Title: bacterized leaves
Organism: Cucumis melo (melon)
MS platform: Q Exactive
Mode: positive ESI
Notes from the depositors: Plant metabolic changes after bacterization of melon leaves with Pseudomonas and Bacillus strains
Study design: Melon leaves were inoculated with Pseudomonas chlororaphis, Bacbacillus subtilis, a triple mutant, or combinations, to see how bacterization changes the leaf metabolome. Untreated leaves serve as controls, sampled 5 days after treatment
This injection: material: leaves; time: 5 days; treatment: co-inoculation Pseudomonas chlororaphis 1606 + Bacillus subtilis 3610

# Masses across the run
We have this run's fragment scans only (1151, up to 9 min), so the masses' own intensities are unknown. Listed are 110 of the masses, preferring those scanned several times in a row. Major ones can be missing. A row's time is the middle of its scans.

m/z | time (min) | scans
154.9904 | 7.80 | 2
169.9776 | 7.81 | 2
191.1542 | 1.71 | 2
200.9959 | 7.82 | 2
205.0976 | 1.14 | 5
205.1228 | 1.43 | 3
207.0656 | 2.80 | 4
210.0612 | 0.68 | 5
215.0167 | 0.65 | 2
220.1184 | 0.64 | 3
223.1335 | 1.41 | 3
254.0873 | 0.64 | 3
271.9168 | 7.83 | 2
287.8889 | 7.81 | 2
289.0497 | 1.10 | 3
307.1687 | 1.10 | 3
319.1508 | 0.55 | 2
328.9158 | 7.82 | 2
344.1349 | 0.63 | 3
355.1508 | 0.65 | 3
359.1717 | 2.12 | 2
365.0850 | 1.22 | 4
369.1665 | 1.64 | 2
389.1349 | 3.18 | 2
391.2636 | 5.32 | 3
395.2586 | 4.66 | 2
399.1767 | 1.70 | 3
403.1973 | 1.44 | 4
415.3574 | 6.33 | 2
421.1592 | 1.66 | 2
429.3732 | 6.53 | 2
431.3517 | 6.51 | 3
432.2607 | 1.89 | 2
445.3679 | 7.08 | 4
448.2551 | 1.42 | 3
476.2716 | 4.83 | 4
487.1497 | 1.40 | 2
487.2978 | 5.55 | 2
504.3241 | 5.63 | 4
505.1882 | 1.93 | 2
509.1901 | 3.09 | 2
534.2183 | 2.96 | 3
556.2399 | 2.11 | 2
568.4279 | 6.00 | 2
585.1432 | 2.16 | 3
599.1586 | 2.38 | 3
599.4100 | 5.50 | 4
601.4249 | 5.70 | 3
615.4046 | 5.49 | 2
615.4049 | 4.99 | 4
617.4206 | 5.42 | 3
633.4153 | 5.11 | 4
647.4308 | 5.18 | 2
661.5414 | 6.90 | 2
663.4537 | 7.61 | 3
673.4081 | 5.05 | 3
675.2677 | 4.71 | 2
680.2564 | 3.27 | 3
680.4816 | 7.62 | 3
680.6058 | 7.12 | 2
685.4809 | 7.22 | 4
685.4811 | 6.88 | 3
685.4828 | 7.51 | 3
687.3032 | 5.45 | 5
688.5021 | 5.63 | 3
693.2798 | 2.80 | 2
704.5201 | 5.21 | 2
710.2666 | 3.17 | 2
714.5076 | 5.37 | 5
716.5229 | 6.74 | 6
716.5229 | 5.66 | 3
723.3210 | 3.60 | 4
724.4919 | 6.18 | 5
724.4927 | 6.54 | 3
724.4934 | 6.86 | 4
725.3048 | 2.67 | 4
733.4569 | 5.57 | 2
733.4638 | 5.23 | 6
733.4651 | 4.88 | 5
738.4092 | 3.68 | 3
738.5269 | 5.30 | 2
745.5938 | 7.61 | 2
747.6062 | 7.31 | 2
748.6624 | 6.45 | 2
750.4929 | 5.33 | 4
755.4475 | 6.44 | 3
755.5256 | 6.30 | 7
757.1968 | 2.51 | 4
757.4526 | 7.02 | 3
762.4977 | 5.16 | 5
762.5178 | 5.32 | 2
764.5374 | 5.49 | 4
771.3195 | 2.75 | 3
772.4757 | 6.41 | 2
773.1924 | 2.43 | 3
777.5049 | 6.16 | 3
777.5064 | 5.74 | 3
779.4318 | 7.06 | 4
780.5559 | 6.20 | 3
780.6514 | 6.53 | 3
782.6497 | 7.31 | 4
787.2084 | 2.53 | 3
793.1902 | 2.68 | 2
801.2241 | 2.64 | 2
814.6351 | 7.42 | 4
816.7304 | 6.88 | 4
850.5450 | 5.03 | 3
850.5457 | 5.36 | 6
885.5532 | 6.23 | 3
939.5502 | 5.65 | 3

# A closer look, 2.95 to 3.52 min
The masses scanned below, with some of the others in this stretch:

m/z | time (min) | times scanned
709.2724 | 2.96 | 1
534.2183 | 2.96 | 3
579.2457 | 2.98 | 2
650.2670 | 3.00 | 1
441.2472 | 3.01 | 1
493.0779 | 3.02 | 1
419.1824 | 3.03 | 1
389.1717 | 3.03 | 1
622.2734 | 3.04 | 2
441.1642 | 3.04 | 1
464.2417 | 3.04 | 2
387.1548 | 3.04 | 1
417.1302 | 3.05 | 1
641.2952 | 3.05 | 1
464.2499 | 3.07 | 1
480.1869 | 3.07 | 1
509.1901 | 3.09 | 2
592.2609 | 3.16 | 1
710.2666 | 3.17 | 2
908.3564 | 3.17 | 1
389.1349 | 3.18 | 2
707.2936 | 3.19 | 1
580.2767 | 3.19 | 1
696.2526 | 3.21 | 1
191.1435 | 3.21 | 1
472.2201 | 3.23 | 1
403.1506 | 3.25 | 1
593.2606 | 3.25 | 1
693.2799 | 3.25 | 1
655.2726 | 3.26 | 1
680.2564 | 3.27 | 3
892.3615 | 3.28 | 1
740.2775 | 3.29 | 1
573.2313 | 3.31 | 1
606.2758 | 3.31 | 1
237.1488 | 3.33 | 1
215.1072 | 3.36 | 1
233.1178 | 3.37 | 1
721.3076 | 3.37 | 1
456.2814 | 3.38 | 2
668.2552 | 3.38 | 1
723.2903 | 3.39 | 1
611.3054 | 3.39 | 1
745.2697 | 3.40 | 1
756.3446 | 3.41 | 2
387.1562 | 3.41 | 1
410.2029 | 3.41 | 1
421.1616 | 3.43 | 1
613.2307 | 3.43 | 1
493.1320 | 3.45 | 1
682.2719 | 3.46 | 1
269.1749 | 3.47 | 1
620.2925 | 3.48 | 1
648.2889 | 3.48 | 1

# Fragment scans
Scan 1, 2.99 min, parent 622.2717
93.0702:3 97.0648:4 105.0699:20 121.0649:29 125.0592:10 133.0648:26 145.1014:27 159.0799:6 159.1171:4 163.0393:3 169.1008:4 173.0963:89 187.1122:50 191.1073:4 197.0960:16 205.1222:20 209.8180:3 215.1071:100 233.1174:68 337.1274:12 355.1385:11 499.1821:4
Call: Tentative composition C27H44NO15+. (p = 0.51).
Peaks: 97.0648 = C6H9O+; 105.0699 = C8H9+; 121.0649 = C8H9O+; 125.0592 = C7H9O2+; 133.0648 = C9H9O+; 145.1014 = C11H13+; 159.0799 = C11H11O+; 159.1171 = C12H15+; 173.0963 = C12H13O+; 187.1122 = C13H15O+; 197.0960 = C14H13O+; 205.1222 = C13H17O2+; 215.1071 = C14H15O2+; 233.1174 = C14H17O3+; 337.1274 = C17H21O7+; 355.1385 = C17H23O8+

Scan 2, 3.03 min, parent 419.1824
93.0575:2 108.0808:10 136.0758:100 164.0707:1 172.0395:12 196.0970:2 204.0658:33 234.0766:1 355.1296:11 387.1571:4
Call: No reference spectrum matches. Formula candidates: C21H27N2O7+, score 0.77. If right, neutral C21H26N2O7, [M+H]+. Under C21H27N2O7+: fragment formulas: 355.1296 C19H19N2O5+, 204.0658 C11H10NO3+, 172.0395 C10H6NO2+, 136.0758 C8H10NO+, 108.0808 C7H10N+.

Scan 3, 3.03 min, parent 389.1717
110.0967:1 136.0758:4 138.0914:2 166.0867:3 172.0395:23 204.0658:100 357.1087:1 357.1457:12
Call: Ion C20H25N2O6+, likely [M+H]+ of C20H24N2O6; structure open. (p = 0.74).
Peaks: 172.0395 = C10H6NO2+; 204.0658 = C11H10NO3+; 357.1457 = C19H21N2O5+ loss of CH4O

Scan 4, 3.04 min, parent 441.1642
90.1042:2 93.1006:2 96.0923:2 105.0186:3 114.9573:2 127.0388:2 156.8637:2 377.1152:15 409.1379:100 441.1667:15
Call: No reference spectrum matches. Formula: undetermined. Mass differences fit CH4O to 409.1379.

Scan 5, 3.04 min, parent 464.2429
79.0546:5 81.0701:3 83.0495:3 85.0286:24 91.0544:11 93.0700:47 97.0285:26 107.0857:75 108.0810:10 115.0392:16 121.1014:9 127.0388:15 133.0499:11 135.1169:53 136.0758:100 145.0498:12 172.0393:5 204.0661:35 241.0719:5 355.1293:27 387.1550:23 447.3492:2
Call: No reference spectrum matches. Formula candidates: C28H34NO5+, score 0.16. Fragments with one fitting formula: 145.0498 C6H9O4+, 136.0758 C8H10NO+, 135.1169 C10H15+, 133.0499 C5H9O4+, 127.0388 C6H7O3+, 121.1014 C9H13+, 115.0392 C5H7O3+, 108.0810 C7H10N+, 107.0857 C8H11+, 97.0285 C5H5O2+, 93.0700 C7H9+, 91.0544 C7H7+, 85.0286 C4H5O2+.

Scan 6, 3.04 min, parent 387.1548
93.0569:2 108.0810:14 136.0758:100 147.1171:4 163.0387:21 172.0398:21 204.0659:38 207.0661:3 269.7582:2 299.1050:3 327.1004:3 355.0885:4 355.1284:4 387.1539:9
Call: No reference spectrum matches. Formula candidates: C20H23N2O6+, score 0.21. Fragments with one fitting formula: 136.0758 C8H10NO+, 108.0810 C7H10N+.

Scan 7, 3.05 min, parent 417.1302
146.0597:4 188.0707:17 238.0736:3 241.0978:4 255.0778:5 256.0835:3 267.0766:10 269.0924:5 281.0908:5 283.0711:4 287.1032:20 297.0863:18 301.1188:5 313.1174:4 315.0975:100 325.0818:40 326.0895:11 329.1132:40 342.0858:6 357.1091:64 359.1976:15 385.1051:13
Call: Ion C20H21N2O8+, likely [M+H]+ of C20H20N2O8; structure open. (p = 0.93).
Peaks: 188.0707 = C11H10NO2+; 267.0766 = C15H11N2O3+; 269.0924 = C15H13N2O3+; 283.0711 = C15H11N2O4+; 287.1032 = C15H15N2O4+; 297.0863 = C16H13N2O4+; 301.1188 = C16H17N2O4+; 315.0975 = C16H15N2O5+; 325.0818 = C17H13N2O5+ loss of C3H8O3; 326.0895 = C17H14N2O5+•; 329.1132 = C17H17N2O5+ loss of C3H4O3; 357.1091 = C18H17N2O6+ loss of C2H4O2

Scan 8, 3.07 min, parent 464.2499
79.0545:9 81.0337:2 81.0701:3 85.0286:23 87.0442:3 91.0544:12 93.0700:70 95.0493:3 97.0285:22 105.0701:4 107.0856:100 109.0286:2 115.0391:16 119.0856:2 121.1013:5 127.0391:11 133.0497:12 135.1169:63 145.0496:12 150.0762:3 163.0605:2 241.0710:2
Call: [M+NH4]+ of C21H34O10; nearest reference C1(COC2OCC(O)(CO)C2O)OC(OCC2=CCC3CC2C3(C)C)C(O)C(O)C1O, or a close isomer.
Peaks: 79.0545 = C6H7+; 85.0286 = C4H5O2+; 87.0442 = C4H7O2+; 91.0544 = C7H7+; 93.0700 = C7H9+; 97.0285 = C5H5O2+; 105.0701 = C8H9+; 107.0856 = C8H11+; 109.0286 = C6H5O2+; 115.0391 = C5H7O3+; 119.0856 = C9H11+; 127.0391 = C6H7O3+; 133.0497 = C5H9O4+; 135.1169 = C10H15+; 145.0496 = C6H9O4+; 150.0762 = C5H12NO4+; 163.0605 = C6H11O5+; 241.0710 = C11H13O6+

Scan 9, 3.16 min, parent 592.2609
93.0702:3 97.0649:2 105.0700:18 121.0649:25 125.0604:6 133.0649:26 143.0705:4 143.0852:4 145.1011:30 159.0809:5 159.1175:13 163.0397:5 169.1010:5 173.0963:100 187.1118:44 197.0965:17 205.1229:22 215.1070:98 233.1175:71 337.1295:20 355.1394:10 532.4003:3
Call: Composition C26H42NO14+; not identified further. (p = 0.95).
Peaks: 105.0700 = C8H9+; 121.0649 = C8H9O+; 125.0604 = C7H9O2+; 133.0649 = C9H9O+; 145.1011 = C11H13+; 159.0809 = C11H11O+; 159.1175 = C12H15+; 163.0397 = C9H7O3+; 169.1010 = C13H13+; 173.0963 = C12H13O+; 187.1118 = C13H15O+; 197.0965 = C14H13O+; 205.1229 = C13H17O2+; 215.1070 = C14H15O2+; 233.1175 = C14H17O3+; 337.1295 = C17H21O7+; 355.1394 = C17H23O8+

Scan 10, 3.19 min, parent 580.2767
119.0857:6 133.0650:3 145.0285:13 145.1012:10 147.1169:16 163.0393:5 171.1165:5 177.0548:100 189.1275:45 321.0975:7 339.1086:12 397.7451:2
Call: Ion C29H42NO11+, likely [M+NH4]+ of C29H38O11; structure open. (p = 0.99).
Peaks: 119.0857 = C9H11+; 145.0285 = C9H5O2+; 145.1012 = C11H13+; 147.1169 = C11H15+; 163.0393 = C9H7O3+; 171.1165 = C13H15+; 177.0548 = C10H9O3+; 189.1275 = C13H17O+; 321.0975 = C16H17O7+; 339.1086 = C16H19O8+

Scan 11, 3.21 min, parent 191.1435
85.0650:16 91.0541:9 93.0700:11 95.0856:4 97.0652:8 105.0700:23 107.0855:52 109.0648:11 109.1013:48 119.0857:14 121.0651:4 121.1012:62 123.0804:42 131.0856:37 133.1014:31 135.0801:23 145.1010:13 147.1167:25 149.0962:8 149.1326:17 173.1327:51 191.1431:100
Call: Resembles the [M+H]+ spectrum of b-Caryophyllene oxide (C=C1CCC2OC2(C)CCC2C1CC2(C)C, m/z 221.1900); the precursor differs by -C2H6. Likely C13H18O, observed as [M+H]+. The formula is firmer than the structure.
Peaks: 85.0650 = C5H9O+; 91.0541 = C7H7+; 93.0700 = C7H9+ loss of C6H10O; 95.0856 = C7H11+ loss of C6H8O; 97.0652 = C6H9O+ loss of C7H10; 105.0700 = C8H9+ loss of C5H10O; 107.0855 = C8H11+ loss of C5H8O; 109.0648 = C7H9O+ loss of C6H10; 109.1013 = C8H13+ loss of C5H6O; 119.0857 = C9H11+ loss of C4H8O; 121.0651 = C8H9O+ loss of C5H10; 121.1012 = C9H13+ loss of C4H6O; 123.0804 = C8H11O+ loss of C5H8; 131.0856 = C10H11+ loss of C3H8O; 133.1014 = C10H13+ loss of C3H6O; 135.0801 = C9H11O+ loss of C4H8; 145.1010 = C11H13+ loss of C2H6O; 147.1167 = C11H15+ loss of C2H4O; 149.0962 = C10H13O+ loss of C3H6; 149.1326 = C11H17+ loss of C2H2O; 173.1327 = C13H17+ loss of H2O; 191.1431 = C13H19O+ (precursor)

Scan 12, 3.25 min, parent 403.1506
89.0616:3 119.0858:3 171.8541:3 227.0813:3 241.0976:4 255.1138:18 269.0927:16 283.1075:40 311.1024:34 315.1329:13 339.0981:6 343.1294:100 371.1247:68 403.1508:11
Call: Ion C20H23N2O7+, likely [M+H]+ of C20H22N2O7; structure open. (p = 0.92).
Peaks: 241.0976 = C14H13N2O2+; 255.1138 = C15H15N2O2+; 269.0927 = C15H13N2O3+; 283.1075 = C16H15N2O3+; 311.1024 = C17H15N2O4+ loss of C3H8O3; 339.0981 = C18H15N2O5+; 343.1294 = C18H19N2O5+ loss of C2H4O2; 371.1247 = C19H19N2O6+ loss of CH4O; 403.1508 = C20H23N2O7+ (precursor)

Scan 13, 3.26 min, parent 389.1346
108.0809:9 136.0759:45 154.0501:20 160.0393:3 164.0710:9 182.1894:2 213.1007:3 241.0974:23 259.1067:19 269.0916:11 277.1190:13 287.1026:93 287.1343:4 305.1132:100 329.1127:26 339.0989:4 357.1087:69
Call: Ion C19H21N2O7+, likely [M+H]+ of C19H20N2O7; structure open. (p = 0.96).
Peaks: 108.0809 = C7H10N+; 136.0759 = C8H10NO+; 154.0501 = C7H8NO3+; 164.0710 = C9H10NO2+; 241.0974 = C14H13N2O2+; 269.0916 = C15H13N2O3+; 277.1190 = C14H17N2O4+; 287.1026 = C15H15N2O4+; 305.1132 = C15H17N2O5+ loss of C4H4O2; 329.1127 = C17H17N2O5+ loss of C2H4O2; 357.1087 = C18H17N2O6+ loss of CH4O

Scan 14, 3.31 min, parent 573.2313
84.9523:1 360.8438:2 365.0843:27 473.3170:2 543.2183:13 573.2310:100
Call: Composition C28H38NaO11+; not identified further. (p = 0.90).
Peaks: 365.0843 = C15H18NaO9+; 573.2310 = C28H38NaO11+ (precursor)
Chance of each structure for C28H38O11 [M+Na]+: CC(C=CC1(O)C(C)CC(=O)CC1(C)C)OC1OC(COC(=O)C=Cc2ccc(O)c(O)c2)C(O)C(O)C1O (0.26); not listed (0.74)

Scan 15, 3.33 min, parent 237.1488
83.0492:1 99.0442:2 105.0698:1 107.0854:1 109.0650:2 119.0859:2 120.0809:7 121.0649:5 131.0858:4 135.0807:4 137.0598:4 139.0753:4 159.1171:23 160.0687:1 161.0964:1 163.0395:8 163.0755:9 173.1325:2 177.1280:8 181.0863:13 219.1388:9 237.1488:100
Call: Formula only (level 4): ion C14H21O3+; adduct uncertain.
Peaks: 83.0492 = C5H7O+; 99.0442 = C5H7O2+; 105.0698 = C8H9+; 107.0854 = C8H11+; 109.0650 = C7H9O+; 119.0859 = C9H11+; 121.0649 = C8H9O+; 131.0858 = C10H11+; 135.0807 = C9H11O+; 137.0598 = C8H9O2+; 139.0753 = C8H11O2+ loss of C6H10O; 159.1171 = C12H15+ loss of C2H6O3; 161.0964 = C11H13O+ loss of C3H8O2; 163.0755 = C10H11O2+ loss of C4H10O; 173.1325 = C13H17+ loss of CH2O2 + H2O; 177.1280 = C12H17O+ loss of C2H4O2; 181.0863 = C10H13O3+ loss of C4H8; 219.1388 = C14H19O2+ loss of H2O; 237.1488 = C14H21O3+ (precursor)

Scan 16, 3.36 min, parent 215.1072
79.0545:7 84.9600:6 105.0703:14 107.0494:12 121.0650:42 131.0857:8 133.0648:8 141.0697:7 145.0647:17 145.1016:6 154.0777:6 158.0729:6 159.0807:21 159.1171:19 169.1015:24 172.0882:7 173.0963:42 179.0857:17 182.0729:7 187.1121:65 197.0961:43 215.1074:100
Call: Composition C14H15O2+; not identified further. (p = 1.00).
Peaks: 79.0545 = C6H7+; 105.0703 = C8H9+; 107.0494 = C7H7O+; 121.0650 = C8H9O+ loss of C6H6O; 131.0857 = C10H11+ loss of C4H4O2; 133.0648 = C9H9O+ loss of C5H6O; 141.0697 = C11H9+ loss of C3H6O2; 145.0647 = C10H9O+ loss of C4H6O; 145.1016 = C11H13+ loss of C3H2O2; 159.0807 = C11H11O+ loss of C3H4O; 159.1171 = C12H15+ loss of C2O2; 169.1015 = C13H13+ loss of CH2O2; 172.0882 = C12H12O+•; 173.0963 = C12H13O+ loss of C2H2O; 179.0857 = C14H11+ loss of 2 H2O; 182.0729 = C13H10O+•; 187.1121 = C13H15O+ loss of CO; 197.0961 = C14H13O+ loss of H2O; 215.1074 = C14H15O2+ (precursor)

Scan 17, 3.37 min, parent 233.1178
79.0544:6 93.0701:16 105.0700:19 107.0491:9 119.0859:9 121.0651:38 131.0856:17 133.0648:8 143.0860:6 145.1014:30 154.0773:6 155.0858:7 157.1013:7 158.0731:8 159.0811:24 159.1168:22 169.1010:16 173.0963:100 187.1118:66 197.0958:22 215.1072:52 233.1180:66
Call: Composition C14H17O3+; not identified further. (p = 1.00).
Peaks: 79.0544 = C6H7+; 93.0701 = C7H9+; 105.0700 = C8H9+; 107.0491 = C7H7O+; 119.0859 = C9H11+; 121.0651 = C8H9O+; 131.0856 = C10H11+; 133.0648 = C9H9O+; 143.0860 = C11H11+ loss of C3H6O3; 145.1014 = C11H13+ loss of C3H4O3; 155.0858 = C12H11+ loss of C2H6O3; 157.1013 = C12H13+ loss of C2H4O3; 159.0811 = C11H11O+ loss of C3H6O2; 159.1168 = C12H15+ loss of C2H2O3; 169.1010 = C13H13+ loss of CH2O2 + H2O; 173.0963 = C12H13O+ loss of C2H4O2; 187.1118 = C13H15O+ loss of CH2O2; 197.0958 = C14H13O+ loss of 2 H2O; 215.1072 = C14H15O2+ loss of H2O; 233.1180 = C14H17O3+ (precursor)

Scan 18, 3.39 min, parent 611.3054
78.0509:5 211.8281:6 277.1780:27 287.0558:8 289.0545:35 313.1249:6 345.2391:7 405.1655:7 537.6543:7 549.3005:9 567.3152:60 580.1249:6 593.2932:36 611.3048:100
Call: Ion C29H48NaO12+, likely [M+Na]+ of C29H48O12; structure open. (p = 0.94).
Peaks: 277.1780 = C15H26NaO3+; 287.0558 = C15H11O6+; 313.1249 = C13H22NaO7+; 345.2391 = C20H34NaO3+; 567.3152 = C28H48NaO10+ loss of CO2; 593.2932 = C29H46NaO11+ loss of H2O; 611.3048 = C29H48NaO12+ (precursor)

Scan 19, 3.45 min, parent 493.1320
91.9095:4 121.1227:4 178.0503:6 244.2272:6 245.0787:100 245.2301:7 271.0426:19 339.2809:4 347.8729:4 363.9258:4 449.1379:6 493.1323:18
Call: Ion C21H26NaO12+, likely [M+Na]+ of C21H26O12; structure open. Another ion of the same compound would help confirm this. (p = 0.86).
Peaks: 245.0787 = C12H14NaO4+; 271.0426 = C9H12NaO8+; 493.1323 = C21H26NaO12+ (precursor)

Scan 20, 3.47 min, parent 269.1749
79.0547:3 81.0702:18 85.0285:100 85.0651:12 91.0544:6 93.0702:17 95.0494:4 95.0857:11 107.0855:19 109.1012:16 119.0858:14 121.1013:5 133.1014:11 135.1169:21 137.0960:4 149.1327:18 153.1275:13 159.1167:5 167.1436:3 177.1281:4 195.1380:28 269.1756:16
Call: Composition C15H25O4+; not identified further. (p = 0.99).
Peaks: 81.0702 = C6H9+; 85.0285 = C4H5O2+; 85.0651 = C5H9O+; 91.0544 = C7H7+; 93.0702 = C7H9+; 95.0857 = C7H11+; 107.0855 = C8H11+; 109.1012 = C8H13+; 119.0858 = C9H11+; 121.1013 = C9H13+; 133.1014 = C10H13+; 135.1169 = C10H15+; 137.0960 = C9H13O+; 149.1327 = C11H17+; 153.1275 = C10H17O+; 159.1167 = C12H15+; 177.1281 = C12H17O+ loss of C3H8O3; 195.1380 = C12H19O2+ loss of C3H6O2; 269.1756 = C15H25O4+ (precursor)

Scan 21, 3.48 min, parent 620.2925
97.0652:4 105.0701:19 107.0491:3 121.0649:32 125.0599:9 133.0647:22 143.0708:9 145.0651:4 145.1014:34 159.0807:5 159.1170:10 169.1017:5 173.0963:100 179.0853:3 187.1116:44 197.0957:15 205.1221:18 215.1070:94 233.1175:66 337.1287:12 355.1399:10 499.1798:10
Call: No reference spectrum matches. Formula candidates: C28H46NO14+, score 0.85. If right, neutral C28H42O14, [M+NH4]+. Under C28H46NO14+: assigned product ions: 355.1399 C17H23O8+, 337.1287 C17H21O7+, 233.1175 C14H17O3+, 215.1070 C14H15O2+, 205.1221 C13H17O2+, 197.0957 C14H13O+, 187.1116 C13H15O+, 173.0963 C12H13O+, 169.1017 C13H13+, 159.1170 C12H15+, 159.0807 C11H11O+, 145.1014 C11H13+, 143.0708 C7H11O3+, 133.0647 C9H9O+, 125.0599 C7H9O2+, 121.0649 C8H9O+, 105.0701 C8H9+, 97.0652 C6H9O+.

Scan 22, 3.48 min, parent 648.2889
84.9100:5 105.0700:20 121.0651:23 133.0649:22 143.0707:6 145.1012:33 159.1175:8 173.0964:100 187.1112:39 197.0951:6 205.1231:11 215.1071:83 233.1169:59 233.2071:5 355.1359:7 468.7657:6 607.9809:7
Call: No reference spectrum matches. Formula: undetermined. Fragments with one fitting formula: 159.1175 C12H15+, 145.1012 C11H13+, 143.0707 C7H11O3+, 121.0651 C8H9O+, 105.0700 C8H9+.

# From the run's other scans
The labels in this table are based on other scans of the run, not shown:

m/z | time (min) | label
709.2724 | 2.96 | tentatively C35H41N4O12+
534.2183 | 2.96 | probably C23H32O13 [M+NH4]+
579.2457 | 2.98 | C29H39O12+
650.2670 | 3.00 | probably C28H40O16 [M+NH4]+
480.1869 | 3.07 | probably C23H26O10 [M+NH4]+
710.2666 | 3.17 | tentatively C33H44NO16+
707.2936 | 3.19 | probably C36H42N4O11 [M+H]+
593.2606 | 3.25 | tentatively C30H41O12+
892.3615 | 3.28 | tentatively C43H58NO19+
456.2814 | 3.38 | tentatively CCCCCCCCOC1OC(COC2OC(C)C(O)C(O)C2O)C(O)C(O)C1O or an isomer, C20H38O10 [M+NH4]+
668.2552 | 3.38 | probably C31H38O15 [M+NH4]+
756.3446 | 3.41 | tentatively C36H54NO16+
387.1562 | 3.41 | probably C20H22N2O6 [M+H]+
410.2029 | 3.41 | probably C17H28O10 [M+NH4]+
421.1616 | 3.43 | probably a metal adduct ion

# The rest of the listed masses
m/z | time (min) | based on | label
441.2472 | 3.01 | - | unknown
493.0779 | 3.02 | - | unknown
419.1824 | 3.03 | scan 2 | unknown
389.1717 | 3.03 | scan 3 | probably C20H24N2O6 [M+H]+
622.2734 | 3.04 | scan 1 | tentatively C27H44NO15+
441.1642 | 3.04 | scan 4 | unknown
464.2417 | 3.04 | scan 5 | unknown
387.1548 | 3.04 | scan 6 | unknown
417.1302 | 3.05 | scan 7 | probably C20H20N2O8 [M+H]+
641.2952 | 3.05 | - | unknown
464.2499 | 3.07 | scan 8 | tentatively CC1(C)C2CC=C(COC3OC(COC4OCC(O)(CO)C4O)C(O)C(O)C3O)C1C2 or an isomer, C21H34O10 [M+NH4]+
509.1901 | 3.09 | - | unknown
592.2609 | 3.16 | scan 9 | C26H42NO14+
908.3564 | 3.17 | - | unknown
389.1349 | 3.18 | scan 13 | probably C19H20N2O7 [M+H]+
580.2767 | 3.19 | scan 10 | probably C29H38O11 [M+NH4]+
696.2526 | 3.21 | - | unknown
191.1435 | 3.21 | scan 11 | probably C13H18O [M+H]+
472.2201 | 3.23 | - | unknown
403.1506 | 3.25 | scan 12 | probably C20H22N2O7 [M+H]+
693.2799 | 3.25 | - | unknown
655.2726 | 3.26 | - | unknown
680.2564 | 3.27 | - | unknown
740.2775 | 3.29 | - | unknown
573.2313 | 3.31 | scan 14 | C28H38NaO11+
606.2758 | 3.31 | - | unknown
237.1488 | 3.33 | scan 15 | C14H21O3+
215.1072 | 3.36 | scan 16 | C14H15O2+
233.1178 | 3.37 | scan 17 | C14H17O3+
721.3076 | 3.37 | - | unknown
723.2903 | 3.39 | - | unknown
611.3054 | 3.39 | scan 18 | probably C29H48O12 [M+Na]+
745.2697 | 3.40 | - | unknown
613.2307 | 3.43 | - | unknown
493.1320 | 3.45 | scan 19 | probably C21H26O12 [M+Na]+
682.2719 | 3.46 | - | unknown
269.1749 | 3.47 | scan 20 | C15H25O4+
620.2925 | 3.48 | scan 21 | unknown
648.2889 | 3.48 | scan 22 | unknown